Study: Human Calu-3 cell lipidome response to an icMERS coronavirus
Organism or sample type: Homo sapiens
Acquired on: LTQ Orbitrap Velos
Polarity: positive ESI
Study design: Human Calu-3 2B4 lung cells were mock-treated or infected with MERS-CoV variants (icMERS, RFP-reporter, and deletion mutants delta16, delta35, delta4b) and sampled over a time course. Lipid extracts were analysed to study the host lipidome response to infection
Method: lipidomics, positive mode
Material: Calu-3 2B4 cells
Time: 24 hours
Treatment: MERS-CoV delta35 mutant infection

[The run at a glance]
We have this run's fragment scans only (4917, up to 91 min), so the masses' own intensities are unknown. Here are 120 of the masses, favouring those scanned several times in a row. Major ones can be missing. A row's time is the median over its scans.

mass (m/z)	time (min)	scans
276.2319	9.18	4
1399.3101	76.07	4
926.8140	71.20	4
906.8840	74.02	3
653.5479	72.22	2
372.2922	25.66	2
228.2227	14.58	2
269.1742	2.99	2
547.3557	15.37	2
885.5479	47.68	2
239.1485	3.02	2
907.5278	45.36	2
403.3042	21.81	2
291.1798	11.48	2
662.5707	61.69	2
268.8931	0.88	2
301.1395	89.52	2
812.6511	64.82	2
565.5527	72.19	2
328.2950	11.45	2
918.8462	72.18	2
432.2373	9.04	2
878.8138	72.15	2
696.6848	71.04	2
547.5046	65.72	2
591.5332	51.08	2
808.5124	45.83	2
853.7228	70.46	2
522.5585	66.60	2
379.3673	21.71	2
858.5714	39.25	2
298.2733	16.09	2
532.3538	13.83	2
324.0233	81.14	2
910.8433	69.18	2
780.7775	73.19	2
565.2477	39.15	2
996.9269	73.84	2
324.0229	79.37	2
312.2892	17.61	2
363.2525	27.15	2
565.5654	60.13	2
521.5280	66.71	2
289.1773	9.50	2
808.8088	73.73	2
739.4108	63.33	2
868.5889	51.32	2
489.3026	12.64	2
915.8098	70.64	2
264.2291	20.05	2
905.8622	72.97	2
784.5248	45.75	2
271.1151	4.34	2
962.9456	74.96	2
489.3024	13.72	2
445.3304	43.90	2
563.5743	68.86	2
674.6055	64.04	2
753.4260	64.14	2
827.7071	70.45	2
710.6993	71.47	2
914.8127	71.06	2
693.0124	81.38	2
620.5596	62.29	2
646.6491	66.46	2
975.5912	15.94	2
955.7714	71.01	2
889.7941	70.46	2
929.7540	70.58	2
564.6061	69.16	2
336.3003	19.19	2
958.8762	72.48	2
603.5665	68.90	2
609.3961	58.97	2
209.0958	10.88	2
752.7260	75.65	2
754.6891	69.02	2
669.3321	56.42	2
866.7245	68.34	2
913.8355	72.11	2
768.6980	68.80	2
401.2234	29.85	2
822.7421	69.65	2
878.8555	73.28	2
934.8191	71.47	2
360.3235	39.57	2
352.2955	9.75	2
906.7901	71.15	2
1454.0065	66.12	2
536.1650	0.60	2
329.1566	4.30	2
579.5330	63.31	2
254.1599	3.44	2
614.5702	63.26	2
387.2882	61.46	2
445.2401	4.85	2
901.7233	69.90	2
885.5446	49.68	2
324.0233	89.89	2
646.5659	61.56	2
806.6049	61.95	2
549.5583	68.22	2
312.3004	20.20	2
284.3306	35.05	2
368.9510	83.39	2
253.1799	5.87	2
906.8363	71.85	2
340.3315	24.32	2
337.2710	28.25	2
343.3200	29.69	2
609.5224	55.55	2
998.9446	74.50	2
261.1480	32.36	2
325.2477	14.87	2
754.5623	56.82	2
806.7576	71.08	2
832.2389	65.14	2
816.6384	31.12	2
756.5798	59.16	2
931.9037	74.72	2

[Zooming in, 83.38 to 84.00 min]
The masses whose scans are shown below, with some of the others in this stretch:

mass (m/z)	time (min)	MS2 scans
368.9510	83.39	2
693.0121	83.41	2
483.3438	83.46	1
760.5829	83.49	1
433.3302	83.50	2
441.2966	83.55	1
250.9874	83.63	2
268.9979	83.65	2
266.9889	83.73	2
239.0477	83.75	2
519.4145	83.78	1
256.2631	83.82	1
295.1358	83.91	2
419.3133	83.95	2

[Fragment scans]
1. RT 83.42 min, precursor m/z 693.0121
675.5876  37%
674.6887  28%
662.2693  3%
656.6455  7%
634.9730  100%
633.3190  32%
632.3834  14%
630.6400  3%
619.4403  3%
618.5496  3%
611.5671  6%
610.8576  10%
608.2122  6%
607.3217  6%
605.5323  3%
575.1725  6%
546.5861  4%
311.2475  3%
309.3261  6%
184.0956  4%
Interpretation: Likely inorganic or metal-containing ion. This scan alone may not settle the call.

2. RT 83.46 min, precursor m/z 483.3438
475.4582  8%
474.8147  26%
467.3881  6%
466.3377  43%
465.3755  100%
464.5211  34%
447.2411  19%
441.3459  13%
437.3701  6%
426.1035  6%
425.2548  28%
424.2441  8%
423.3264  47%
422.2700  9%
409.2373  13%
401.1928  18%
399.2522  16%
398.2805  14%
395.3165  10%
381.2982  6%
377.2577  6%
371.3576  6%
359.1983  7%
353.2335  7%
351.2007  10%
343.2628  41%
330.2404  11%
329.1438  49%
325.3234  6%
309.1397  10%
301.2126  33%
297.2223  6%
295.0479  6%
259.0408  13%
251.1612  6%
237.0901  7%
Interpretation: Ion formula probably C29H48NaO4+. This ion alone may not settle the call.

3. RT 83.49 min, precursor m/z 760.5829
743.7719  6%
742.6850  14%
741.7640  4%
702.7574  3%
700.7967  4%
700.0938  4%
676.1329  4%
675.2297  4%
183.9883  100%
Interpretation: Composition C42H83NO8P+; not identified further.

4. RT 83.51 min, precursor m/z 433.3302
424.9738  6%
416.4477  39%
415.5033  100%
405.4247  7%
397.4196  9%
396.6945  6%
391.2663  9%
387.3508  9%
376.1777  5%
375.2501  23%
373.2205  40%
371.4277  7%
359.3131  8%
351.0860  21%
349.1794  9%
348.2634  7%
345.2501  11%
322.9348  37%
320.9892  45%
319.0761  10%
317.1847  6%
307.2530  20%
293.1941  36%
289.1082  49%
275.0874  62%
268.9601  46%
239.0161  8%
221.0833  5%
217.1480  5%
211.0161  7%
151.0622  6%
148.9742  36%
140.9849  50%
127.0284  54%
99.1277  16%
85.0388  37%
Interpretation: Ion formula probably C27H45O4+. Some main peaks are unassigned, so the spectrum may be mixed.

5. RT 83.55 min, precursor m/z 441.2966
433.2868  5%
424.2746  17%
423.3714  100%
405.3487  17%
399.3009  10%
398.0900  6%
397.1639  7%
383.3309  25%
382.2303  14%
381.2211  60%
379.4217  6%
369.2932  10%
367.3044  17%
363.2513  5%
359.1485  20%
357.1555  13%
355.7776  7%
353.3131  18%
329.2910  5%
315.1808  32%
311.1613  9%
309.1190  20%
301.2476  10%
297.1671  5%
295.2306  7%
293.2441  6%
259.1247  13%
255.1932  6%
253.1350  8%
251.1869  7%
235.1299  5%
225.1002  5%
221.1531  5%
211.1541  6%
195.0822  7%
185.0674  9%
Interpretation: Ion formula probably C28H41O4+. This scan alone may not settle the call. Some main peaks are unassigned, so the spectrum may be mixed.

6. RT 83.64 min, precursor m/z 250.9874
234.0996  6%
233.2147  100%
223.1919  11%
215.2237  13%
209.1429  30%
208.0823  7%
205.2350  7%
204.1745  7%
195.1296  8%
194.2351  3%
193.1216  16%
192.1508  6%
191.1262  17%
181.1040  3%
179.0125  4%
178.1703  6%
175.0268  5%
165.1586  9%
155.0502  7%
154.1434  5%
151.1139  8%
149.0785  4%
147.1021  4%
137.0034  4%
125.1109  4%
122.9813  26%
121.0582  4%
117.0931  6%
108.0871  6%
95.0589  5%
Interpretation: Likely inorganic or metal-containing ion. This scan alone may not settle the call.

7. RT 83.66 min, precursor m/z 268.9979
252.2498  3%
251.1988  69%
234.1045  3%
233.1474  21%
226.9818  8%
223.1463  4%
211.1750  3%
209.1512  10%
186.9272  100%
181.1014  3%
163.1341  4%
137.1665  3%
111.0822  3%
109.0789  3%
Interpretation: Probably not a sample metabolite as such: salt cluster ion, C6H9O6Na4+. This scan alone may not settle the call.

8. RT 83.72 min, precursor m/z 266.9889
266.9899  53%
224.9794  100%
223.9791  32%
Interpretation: Likely inorganic or metal-containing ion.

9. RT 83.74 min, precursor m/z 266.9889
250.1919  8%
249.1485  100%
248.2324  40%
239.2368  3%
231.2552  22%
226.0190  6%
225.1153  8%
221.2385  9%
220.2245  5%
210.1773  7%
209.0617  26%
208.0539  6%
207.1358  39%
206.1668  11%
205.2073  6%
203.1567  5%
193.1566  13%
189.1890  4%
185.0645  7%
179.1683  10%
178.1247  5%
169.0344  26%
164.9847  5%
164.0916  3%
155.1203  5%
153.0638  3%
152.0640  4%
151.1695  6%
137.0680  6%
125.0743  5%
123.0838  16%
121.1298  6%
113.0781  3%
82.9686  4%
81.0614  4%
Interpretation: Likely inorganic or metal-containing ion. This scan alone may not settle the call.

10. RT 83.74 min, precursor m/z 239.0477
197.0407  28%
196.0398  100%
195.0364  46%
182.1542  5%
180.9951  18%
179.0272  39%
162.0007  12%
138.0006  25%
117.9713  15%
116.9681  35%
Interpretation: Likely inorganic or metal-containing ion. This scan alone may not settle the call.

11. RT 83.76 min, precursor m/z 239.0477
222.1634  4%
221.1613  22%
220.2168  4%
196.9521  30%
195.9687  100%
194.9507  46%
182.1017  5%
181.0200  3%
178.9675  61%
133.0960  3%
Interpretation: Likely inorganic or metal-containing ion. This scan alone may not settle the call.

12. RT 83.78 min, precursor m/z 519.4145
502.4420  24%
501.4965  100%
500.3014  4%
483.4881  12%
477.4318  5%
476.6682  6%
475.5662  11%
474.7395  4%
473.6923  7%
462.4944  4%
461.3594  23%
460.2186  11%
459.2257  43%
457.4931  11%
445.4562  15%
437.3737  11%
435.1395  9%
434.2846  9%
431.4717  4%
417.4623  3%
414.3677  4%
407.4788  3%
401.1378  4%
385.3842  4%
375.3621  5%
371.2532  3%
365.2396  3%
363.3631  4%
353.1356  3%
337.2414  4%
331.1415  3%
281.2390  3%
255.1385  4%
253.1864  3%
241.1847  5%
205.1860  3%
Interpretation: Ion formula probably C31H55N2O4+. This scan alone may not settle the call. Some main peaks are unassigned, so the spectrum may be mixed.

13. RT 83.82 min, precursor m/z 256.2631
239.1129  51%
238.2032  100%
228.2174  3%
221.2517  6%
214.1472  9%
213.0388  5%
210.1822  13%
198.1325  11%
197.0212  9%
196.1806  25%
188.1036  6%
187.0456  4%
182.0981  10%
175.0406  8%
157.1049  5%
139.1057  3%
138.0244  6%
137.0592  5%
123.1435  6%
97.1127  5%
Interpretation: Ion formula probably C16H34NO+. Some main peaks are unassigned, so the spectrum may be mixed.

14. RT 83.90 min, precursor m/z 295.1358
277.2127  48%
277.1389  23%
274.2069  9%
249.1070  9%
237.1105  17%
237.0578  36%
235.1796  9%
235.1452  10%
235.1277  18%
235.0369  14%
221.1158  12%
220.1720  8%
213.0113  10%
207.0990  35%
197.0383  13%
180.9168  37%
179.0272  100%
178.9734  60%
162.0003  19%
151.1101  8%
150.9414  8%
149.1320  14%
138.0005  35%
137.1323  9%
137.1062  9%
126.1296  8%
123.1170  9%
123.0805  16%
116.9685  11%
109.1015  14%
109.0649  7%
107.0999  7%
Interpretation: By mass alone: 149.1320 C11H17+, 137.1323 C10H17+, 123.1170 C9H15+, 123.0805 C8H11O+, 109.1015 C8H13+.

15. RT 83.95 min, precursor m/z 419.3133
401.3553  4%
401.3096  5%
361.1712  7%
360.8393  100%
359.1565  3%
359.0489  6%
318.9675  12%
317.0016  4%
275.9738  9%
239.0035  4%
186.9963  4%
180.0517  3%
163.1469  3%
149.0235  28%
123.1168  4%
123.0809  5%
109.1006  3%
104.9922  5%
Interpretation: Ion formula probably C26H43O4+. This scan alone may not settle the call.

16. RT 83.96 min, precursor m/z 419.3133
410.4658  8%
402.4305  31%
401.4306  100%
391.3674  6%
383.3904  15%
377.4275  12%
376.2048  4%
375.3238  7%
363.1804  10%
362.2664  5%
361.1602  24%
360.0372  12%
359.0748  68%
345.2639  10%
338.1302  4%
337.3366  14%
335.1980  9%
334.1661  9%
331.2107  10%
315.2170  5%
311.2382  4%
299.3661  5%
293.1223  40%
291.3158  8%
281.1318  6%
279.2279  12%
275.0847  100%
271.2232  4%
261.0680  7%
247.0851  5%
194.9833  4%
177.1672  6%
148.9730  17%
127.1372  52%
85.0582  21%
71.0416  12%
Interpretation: Ion formula probably C26H43O4+. This scan alone may not settle the call. Some main peaks are unassigned, so the spectrum may be mixed.

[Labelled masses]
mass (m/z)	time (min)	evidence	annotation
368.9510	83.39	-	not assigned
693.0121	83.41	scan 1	probably an inorganic or metal-containing ion
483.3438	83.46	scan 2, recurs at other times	tentatively C29H48NaO4+ (perhaps background, or a peak's tail)
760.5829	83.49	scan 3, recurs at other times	probably C42H83NO8P+ (perhaps background, or a peak's tail)
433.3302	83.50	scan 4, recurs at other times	tentatively C27H45O4+ (the spectrum may be mixed) (perhaps background, or a peak's tail)
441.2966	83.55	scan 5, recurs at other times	tentatively C28H41O4+ (the spectrum may be mixed) (perhaps background, or a peak's tail)
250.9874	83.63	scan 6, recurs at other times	probably an inorganic or metal-containing ion (perhaps background, or a peak's tail)
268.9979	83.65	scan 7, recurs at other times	probably a salt cluster ion (perhaps background, or a peak's tail)
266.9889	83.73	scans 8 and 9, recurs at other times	probably an inorganic or metal-containing ion (perhaps background, or a peak's tail)
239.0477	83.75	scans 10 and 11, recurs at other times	probably an inorganic or metal-containing ion (perhaps background, or a peak's tail)
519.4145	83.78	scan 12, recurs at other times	tentatively C31H55N2O4+ (the spectrum may be mixed) (perhaps background, or a peak's tail)
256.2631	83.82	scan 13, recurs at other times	tentatively C16H34NO+ (the spectrum may be mixed) (perhaps background, or a peak's tail)
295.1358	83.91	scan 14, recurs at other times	not assigned (perhaps background, or a peak's tail)
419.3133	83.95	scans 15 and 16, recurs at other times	tentatively C26H43O4+ (perhaps background, or a peak's tail)